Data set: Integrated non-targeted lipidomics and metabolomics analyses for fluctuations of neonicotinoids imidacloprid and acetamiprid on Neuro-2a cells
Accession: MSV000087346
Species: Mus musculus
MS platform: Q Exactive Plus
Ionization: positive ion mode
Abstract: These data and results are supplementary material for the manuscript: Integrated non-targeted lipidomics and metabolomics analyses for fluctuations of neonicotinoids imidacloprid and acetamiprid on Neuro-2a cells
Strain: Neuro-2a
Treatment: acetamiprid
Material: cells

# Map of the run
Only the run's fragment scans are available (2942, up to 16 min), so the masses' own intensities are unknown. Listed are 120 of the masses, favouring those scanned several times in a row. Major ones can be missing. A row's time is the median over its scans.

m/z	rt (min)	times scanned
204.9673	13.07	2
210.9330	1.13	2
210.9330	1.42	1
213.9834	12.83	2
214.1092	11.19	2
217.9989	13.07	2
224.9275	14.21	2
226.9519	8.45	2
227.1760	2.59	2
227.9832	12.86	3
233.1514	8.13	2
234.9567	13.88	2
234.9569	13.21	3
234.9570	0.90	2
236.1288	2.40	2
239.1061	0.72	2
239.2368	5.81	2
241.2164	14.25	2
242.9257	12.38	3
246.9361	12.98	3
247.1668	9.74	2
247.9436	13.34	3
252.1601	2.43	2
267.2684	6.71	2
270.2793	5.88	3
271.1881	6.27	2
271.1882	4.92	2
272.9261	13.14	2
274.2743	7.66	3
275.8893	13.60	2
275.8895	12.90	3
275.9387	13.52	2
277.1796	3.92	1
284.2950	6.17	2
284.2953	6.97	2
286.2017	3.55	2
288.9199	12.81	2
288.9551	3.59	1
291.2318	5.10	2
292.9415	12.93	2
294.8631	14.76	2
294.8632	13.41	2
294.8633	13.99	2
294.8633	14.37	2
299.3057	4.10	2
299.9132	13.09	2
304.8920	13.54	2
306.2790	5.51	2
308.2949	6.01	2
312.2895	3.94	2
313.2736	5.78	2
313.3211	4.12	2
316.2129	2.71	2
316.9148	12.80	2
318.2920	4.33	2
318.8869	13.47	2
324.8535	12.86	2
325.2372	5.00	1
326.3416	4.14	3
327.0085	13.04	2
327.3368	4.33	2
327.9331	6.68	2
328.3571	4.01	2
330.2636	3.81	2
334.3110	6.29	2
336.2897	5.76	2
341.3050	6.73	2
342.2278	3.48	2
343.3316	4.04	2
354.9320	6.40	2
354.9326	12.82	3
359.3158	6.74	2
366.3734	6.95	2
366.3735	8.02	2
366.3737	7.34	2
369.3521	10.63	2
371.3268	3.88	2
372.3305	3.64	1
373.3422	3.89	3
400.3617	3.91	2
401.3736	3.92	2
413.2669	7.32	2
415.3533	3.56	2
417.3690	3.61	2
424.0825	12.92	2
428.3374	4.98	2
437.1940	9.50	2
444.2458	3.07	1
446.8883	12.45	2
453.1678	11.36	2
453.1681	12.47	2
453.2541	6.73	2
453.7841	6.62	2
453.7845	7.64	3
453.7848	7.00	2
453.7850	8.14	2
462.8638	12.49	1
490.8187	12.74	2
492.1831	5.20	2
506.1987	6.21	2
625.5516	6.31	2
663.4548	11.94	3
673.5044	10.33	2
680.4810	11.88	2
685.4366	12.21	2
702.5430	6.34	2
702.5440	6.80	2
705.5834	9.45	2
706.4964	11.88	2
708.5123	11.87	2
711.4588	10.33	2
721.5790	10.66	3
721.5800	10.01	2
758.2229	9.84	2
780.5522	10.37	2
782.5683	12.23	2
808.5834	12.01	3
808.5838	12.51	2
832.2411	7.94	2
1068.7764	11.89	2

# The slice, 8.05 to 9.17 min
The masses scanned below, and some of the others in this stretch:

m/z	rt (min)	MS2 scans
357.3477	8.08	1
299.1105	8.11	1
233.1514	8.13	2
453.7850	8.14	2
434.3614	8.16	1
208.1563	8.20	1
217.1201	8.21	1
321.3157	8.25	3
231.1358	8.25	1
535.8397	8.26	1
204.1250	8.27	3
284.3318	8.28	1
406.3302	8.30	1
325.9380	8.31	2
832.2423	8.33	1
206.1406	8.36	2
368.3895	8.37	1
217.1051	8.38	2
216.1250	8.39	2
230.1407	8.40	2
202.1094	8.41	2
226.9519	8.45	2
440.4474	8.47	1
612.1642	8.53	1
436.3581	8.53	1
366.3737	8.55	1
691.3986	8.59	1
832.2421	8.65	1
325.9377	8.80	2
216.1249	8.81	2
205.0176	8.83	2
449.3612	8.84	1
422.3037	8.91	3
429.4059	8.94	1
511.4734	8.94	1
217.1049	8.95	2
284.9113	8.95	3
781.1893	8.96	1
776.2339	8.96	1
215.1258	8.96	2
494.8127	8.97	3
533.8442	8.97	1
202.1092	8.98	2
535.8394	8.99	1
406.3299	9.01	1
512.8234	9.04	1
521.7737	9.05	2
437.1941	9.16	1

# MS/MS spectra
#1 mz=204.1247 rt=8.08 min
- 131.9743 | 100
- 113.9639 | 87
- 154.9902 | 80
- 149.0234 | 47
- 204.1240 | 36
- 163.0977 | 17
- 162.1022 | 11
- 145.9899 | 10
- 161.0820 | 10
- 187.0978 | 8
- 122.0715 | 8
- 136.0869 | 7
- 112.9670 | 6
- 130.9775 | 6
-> Ion formula probably C10H14N5+. This spectrum alone may not be enough to confirm it. Much of the strong signal is not assigned to this ion.

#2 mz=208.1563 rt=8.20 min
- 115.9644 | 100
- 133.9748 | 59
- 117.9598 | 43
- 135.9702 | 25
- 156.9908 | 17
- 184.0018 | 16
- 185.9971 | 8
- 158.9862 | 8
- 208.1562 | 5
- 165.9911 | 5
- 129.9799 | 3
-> Ion formula probably C10H18N5+. This spectrum alone may not be enough to confirm it. Much of the strong signal is not assigned to this ion.

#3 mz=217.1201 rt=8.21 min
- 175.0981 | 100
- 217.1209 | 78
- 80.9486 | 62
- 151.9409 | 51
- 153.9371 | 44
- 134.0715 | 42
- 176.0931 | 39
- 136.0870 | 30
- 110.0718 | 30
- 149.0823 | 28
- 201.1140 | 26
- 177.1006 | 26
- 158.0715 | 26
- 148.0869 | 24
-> Ion formula probably C10H13N6+. This scan alone may not settle the call.
Peaks: 110.0718 = C5H8N3+ | 134.0715 = C7H8N3+ | 136.0870 = C7H10N3+ | 148.0869 = C8H10N3+ | 149.0823 = C7H9N4+ | 158.0715 = C9H8N3+ | 175.0981 = C9H11N4+ | 176.0931 = C8H10N5+ | 177.1006 = C8H11N5+• | 217.1209 = C10H13N6+ (precursor)

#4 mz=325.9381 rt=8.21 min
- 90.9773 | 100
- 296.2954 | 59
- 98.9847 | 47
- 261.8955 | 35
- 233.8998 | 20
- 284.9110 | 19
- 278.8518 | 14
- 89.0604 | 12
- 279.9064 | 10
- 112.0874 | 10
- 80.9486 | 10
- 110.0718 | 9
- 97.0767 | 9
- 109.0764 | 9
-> Likely inorganic or metal-containing ion. This scan alone may not settle the call.

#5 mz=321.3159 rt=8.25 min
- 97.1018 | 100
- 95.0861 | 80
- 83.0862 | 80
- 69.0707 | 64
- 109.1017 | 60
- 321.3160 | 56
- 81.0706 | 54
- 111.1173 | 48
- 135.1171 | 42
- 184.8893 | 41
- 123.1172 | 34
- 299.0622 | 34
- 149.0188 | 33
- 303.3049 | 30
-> Likely formula C22H42O2 ([M+H-H2O]+, ion C22H41O+). Class: Fatty Acyls.
Peaks: 69.0707 = C5H9+ | 81.0706 = C6H9+ | 83.0862 = C6H11+ | 95.0861 = C7H11+ | 97.1018 = C7H13+ | 109.1017 = C8H13+ | 111.1173 = C8H15+ | 123.1172 = C9H15+ | 135.1171 = C10H15+ | 303.3049 = C22H39+ | 321.3160 = C22H41O+ (precursor)

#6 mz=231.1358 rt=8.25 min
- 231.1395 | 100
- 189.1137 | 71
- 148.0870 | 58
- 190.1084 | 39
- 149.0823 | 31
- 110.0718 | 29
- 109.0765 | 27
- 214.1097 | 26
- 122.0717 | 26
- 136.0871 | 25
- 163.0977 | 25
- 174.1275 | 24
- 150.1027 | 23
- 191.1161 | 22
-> Losses from the precursor: NH3 to 214.1097. Small ions: 174.1275 C12H16N+, 150.1027 C8H12N3+, 148.0870 C8H10N3+, 136.0871 C7H10N3+, 122.0717 C6H8N3+, 110.0718 C5H8N3+, 109.0765 C6H9N2+. No confident formula. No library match.

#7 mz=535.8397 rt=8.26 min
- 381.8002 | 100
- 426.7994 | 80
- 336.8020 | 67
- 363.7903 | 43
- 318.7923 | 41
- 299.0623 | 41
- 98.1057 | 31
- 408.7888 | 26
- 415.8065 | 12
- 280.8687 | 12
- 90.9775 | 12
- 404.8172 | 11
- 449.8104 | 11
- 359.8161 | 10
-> Likely inorganic or metal-containing ion.

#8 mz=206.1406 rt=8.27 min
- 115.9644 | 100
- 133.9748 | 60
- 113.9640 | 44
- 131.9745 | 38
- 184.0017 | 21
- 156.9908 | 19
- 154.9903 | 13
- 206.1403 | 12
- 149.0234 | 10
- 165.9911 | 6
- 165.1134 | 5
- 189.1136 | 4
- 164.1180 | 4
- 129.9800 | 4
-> Ion formula probably C10H16N5+. This spectrum alone may not be enough to confirm it. Much of the strong signal is not assigned to this ion.

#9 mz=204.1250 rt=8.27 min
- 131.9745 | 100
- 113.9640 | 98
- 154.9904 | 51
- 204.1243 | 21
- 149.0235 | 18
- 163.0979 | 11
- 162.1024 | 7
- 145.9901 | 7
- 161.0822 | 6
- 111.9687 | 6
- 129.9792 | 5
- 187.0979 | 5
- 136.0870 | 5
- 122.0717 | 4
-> Ion formula probably C10H14N5+. This spectrum alone may not be enough to confirm it. Much of the strong signal is not assigned to this ion.

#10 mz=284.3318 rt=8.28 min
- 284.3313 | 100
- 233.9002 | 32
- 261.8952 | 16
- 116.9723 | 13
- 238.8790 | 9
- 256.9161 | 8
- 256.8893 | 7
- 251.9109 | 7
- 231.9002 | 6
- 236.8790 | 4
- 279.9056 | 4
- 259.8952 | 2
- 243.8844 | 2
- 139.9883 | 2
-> Likely inorganic or metal-containing ion.

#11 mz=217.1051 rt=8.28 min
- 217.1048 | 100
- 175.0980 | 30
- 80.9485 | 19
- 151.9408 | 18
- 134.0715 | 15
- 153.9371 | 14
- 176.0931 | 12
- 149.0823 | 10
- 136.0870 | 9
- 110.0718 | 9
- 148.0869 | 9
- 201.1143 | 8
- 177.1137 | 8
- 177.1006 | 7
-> Small ions: 148.0869 C8H10N3+, 136.0870 C7H10N3+, 134.0715 C7H8N3+, 110.0718 C5H8N3+. No confident formula. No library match.

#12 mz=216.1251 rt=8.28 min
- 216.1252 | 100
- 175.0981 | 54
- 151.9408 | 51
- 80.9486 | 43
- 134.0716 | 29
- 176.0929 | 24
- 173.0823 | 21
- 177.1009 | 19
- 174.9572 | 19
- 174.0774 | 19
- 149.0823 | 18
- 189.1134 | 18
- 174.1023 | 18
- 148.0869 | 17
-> Ion formula probably C11H14N5+. This scan alone may not settle the call.
Peaks: 134.0716 = C7H8N3+ | 148.0869 = C8H10N3+ | 149.0823 = C7H9N4+ | 173.0823 = C9H9N4+ | 174.0774 = C8H8N5+ | 174.1023 = C10H12N3+ | 175.0981 = C9H11N4+ | 176.0929 = C8H10N5+ | 177.1009 = C8H11N5+• | 189.1134 = C10H13N4+ | 216.1252 = C11H14N5+ (precursor)

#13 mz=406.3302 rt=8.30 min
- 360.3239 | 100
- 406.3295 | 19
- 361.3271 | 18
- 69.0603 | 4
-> Ion formula probably C23H45NNaO3+. This scan alone may not settle the call.
Peaks: 360.3239 = C22H43NNaO+ | 406.3295 = C23H45NNaO3+ (precursor)
Candidates for C23H45NO3 [M+Na]+, with the chance of each: Serinolamide A, CCCCCCCCCCCCCC=CCCC(=O)N(C)C(CO)COC 19% | 11-(dodecanoylamino)undecanoic acid, CCCCCCCCCCCC(=O)NCCCCCCCCCCC(=O)O 3% | something else 78%

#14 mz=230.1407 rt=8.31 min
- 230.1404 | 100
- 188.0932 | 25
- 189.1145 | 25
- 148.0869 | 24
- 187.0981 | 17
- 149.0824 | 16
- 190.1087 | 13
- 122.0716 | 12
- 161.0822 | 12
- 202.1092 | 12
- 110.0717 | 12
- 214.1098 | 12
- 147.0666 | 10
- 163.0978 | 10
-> Ion formula probably C12H16N5+. This spectrum alone may not be enough to confirm it.
Peaks: 110.0717 = C5H8N3+ | 122.0716 = C6H8N3+ | 147.0666 = C7H7N4+ | 148.0869 = C8H10N3+ | 149.0824 = C7H9N4+ | 161.0822 = C8H9N4+ | 163.0978 = C8H11N4+ | 187.0981 = C10H11N4+ | 188.0932 = C9H10N5+ | 189.1145 = C10H13N4+ | 190.1087 = C9H12N5+ | 202.1092 = C10H12N5+ | 214.1098 = C11H12N5+ | 230.1404 = C12H16N5+ (precursor)

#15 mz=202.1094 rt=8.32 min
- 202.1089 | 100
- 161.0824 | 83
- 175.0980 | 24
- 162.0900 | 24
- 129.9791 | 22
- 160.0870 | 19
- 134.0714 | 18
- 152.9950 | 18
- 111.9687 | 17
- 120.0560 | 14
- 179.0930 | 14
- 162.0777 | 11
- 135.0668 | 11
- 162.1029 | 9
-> Ion formula probably C10H12N5+. This spectrum alone may not be enough to confirm it.
Peaks: 120.0560 = C6H6N3+ | 134.0714 = C7H8N3+ | 135.0668 = C6H7N4+ | 160.0870 = C9H10N3+ | 161.0824 = C8H9N4+ | 162.0777 = C7H8N5+ | 162.0900 = C8H10N4+• | 162.1029 = C9H12N3+ | 175.0980 = C9H11N4+ | 202.1089 = C10H12N5+ (precursor)

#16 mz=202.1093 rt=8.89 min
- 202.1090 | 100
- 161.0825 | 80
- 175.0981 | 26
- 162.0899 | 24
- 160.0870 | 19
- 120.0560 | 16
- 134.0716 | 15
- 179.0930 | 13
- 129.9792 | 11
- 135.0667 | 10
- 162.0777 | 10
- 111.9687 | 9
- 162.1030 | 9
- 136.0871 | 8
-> Ion formula probably C10H12N5+. This scan alone may not settle the call.
Peaks: 120.0560 = C6H6N3+ | 134.0716 = C7H8N3+ | 135.0667 = C6H7N4+ | 136.0871 = C7H10N3+ | 160.0870 = C9H10N3+ | 161.0825 = C8H9N4+ | 162.0777 = C7H8N5+ | 162.0899 = C8H10N4+• | 162.1030 = C9H12N3+ | 175.0981 = C9H11N4+ | 202.1090 = C10H12N5+ (precursor)

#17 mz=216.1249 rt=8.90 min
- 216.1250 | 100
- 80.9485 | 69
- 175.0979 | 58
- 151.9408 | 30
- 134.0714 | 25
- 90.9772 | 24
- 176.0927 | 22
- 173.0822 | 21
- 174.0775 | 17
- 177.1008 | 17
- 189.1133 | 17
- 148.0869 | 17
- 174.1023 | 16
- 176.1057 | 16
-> Ion formula probably C11H14N5+. This scan alone may not settle the call.
Peaks: 134.0714 = C7H8N3+ | 148.0869 = C8H10N3+ | 173.0822 = C9H9N4+ | 174.0775 = C8H8N5+ | 174.1023 = C10H12N3+ | 175.0979 = C9H11N4+ | 176.1057 = C9H12N4+• | 189.1133 = C10H13N4+ | 216.1250 = C11H14N5+ (precursor)

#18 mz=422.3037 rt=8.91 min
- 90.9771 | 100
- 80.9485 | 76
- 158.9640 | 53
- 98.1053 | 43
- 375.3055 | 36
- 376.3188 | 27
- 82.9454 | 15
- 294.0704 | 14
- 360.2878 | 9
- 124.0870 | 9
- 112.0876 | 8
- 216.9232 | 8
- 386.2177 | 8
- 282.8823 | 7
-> Composition C23H45KNO3+; not identified further. Another ion of the same compound would help confirm this. Much of the strong signal is not assigned to this ion.

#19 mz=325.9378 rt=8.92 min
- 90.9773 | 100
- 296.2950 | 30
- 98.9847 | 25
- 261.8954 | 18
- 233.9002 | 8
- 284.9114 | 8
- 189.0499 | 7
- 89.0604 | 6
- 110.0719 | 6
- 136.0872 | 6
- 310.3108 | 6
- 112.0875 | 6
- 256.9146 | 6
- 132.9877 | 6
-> Small ions: 112.0875 C5H10N3+, 89.0604 C4H9O2+. No confident formula. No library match.

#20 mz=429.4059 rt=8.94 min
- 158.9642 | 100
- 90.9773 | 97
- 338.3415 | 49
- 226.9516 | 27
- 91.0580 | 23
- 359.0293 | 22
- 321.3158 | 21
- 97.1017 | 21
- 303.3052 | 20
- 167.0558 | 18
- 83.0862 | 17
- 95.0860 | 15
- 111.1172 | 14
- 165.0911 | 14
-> Small ions: 111.1172 C8H15+, 97.1017 C7H13+, 95.0860 C7H11+, 83.0862 C6H11+. No confident formula. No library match.

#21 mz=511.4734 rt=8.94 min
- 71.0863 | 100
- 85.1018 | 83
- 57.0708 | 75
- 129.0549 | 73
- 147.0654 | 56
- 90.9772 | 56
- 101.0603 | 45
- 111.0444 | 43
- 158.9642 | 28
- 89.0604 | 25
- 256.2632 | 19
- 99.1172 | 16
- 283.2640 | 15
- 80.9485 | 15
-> Composition C32H63O4+; not identified further. Class: Fatty Acyls. This scan alone may not settle the call.
Peaks: 57.0708 = C4H9+ | 71.0863 = C5H11+ | 85.1018 = C6H13+ | 99.1172 = C7H15+ | 101.0603 = C5H9O2+ | 111.0444 = C6H7O2+ | 129.0549 = C6H9O3+ | 147.0654 = C6H11O4+ | 283.2640 = C18H35O2+

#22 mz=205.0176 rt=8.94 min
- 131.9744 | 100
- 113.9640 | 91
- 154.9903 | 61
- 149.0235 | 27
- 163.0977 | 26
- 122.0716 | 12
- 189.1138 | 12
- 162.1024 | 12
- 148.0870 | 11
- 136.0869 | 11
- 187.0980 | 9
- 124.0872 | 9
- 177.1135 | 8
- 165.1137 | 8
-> Probably not a sample metabolite as such: iron adduct ion, FeC7H9N4+.

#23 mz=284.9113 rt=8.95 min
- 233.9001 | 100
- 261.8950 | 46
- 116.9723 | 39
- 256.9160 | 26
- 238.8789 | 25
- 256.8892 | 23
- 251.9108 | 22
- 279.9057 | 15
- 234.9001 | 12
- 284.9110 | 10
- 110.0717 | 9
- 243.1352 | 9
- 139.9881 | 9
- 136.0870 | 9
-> Likely inorganic or metal-containing ion. This scan alone may not settle the call.

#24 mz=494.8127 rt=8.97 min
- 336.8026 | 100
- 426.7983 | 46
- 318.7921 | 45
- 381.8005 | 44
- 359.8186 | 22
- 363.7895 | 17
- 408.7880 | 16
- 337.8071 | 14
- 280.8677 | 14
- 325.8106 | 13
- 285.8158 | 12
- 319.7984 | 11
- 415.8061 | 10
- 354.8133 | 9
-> Likely inorganic or metal-containing ion.

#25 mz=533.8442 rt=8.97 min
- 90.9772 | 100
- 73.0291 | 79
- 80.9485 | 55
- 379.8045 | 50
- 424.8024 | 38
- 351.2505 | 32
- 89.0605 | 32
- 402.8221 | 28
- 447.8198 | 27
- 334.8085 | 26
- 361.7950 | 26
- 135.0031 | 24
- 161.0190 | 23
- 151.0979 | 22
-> Likely inorganic or metal-containing ion.

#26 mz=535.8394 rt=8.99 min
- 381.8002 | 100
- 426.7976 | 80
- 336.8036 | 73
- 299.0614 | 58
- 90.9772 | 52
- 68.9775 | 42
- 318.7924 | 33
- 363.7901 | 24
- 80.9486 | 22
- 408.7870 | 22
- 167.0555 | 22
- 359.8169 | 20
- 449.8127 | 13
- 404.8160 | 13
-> Likely inorganic or metal-containing ion.

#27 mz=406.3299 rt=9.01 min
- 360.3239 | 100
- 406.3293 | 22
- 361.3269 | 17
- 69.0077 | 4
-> Ion formula probably C23H45NNaO3+.
Peaks: 360.3239 = C22H43NNaO+ | 406.3293 = C23H45NNaO3+ (precursor)
Candidates for C23H45NO3 [M+Na]+, with the chance of each: Serinolamide A, CCCCCCCCCCCCCC=CCCC(=O)N(C)C(CO)COC 26% | something else 74%

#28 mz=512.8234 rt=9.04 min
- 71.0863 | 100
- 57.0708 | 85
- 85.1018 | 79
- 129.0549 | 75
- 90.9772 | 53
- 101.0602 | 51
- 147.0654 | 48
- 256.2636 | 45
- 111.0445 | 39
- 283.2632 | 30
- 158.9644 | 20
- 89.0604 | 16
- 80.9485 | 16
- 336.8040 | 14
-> Small ions: 129.0549 C6H9O3+, 111.0445 C6H7O2+, 101.0602 C5H9O2+, 89.0604 C4H9O2+, 85.1018 C6H13+, 71.0863 C5H11+, 57.0708 C4H9+. No confident formula. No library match.

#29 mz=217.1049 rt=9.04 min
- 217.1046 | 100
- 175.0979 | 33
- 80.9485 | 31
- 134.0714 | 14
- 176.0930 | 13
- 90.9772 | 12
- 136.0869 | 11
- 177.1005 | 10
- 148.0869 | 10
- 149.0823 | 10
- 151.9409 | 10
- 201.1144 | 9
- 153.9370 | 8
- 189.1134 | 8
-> Small ions: 148.0869 C8H10N3+, 136.0869 C7H10N3+, 134.0714 C7H8N3+. No confident formula. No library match.

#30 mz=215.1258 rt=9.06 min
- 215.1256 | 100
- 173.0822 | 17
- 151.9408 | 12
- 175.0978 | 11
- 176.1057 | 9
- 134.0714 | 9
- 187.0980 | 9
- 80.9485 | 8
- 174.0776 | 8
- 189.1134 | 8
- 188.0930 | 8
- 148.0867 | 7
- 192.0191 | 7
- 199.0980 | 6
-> Small ions: 148.0867 C8H10N3+, 134.0714 C7H8N3+. No confident formula. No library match.

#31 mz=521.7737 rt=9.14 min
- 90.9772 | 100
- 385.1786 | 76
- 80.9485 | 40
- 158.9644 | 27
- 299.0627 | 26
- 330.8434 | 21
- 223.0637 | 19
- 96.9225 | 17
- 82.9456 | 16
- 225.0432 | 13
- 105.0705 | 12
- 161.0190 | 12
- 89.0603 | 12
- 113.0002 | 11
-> Small ions: 105.0705 C8H9+, 89.0603 C4H9O2+. No confident formula. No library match.

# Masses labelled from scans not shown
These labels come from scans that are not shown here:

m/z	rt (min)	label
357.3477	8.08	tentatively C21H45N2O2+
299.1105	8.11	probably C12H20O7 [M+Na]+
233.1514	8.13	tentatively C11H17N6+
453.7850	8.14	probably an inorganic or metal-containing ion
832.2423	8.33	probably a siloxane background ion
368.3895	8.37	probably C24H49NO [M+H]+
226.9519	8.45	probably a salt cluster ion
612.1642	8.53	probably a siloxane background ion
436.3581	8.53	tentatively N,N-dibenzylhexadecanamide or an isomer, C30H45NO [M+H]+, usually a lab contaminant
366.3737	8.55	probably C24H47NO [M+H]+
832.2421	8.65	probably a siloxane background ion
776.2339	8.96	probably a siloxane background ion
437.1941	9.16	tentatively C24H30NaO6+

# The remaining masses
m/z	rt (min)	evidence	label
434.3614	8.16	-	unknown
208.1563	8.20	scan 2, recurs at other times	tentatively C10H18N5+ (the spectrum may be mixed) (perhaps background, or a peak's tail)
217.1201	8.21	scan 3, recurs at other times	tentatively C10H13N6+ (perhaps background, or a peak's tail)
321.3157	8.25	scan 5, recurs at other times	probably C22H42O2 [M+H-H2O]+ (perhaps background, or a peak's tail)
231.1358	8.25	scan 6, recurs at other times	unknown (perhaps background, or a peak's tail)
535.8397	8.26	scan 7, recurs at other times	probably an inorganic or metal-containing ion (perhaps background, or a peak's tail)
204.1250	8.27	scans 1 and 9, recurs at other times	tentatively C10H14N5+ (the spectrum may be mixed) (perhaps background, or a peak's tail)
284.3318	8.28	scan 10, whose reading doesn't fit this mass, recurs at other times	unknown (perhaps background, or a peak's tail)
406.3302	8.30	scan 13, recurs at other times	tentatively C23H45NNaO3+ (perhaps background, or a peak's tail)
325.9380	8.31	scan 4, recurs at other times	probably an inorganic or metal-containing ion (perhaps background, or a peak's tail)
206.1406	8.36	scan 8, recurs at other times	tentatively C10H16N5+ (the spectrum may be mixed) (perhaps background, or a peak's tail)
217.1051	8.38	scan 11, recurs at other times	unknown (perhaps background, or a peak's tail)
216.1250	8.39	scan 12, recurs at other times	tentatively C11H14N5+ (perhaps background, or a peak's tail)
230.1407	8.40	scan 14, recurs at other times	tentatively C12H16N5+ (perhaps background, or a peak's tail)
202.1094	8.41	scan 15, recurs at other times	tentatively C10H12N5+ (perhaps background, or a peak's tail)
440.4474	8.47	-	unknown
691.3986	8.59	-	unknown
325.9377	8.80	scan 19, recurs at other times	unknown (perhaps background, or a peak's tail)
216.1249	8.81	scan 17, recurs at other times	tentatively C11H14N5+ (perhaps background, or a peak's tail)
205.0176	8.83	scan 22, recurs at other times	probably an iron adduct ion (perhaps background, or a peak's tail)
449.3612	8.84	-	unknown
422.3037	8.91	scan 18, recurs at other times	probably C23H45KNO3+ (the spectrum may be mixed) (perhaps background, or a peak's tail)
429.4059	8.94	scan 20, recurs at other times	unknown (perhaps background, or a peak's tail)
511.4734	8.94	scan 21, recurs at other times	probably C32H63O4+ (perhaps background, or a peak's tail)
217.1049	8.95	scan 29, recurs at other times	unknown (perhaps background, or a peak's tail)
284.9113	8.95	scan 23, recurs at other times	probably an inorganic or metal-containing ion (perhaps background, or a peak's tail)
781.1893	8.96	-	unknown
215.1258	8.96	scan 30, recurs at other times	unknown (perhaps background, or a peak's tail)
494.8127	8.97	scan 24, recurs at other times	probably an inorganic or metal-containing ion (perhaps background, or a peak's tail)
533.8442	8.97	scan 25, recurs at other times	probably an inorganic or metal-containing ion (perhaps background, or a peak's tail)
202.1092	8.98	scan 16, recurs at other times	tentatively C10H12N5+ (perhaps background, or a peak's tail)
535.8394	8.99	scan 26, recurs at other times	probably an inorganic or metal-containing ion (perhaps background, or a peak's tail)
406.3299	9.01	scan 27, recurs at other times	tentatively C23H45NNaO3+ (perhaps background, or a peak's tail)
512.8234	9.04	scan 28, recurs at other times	unknown (perhaps background, or a peak's tail)
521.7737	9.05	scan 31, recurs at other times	unknown (perhaps background, or a peak's tail)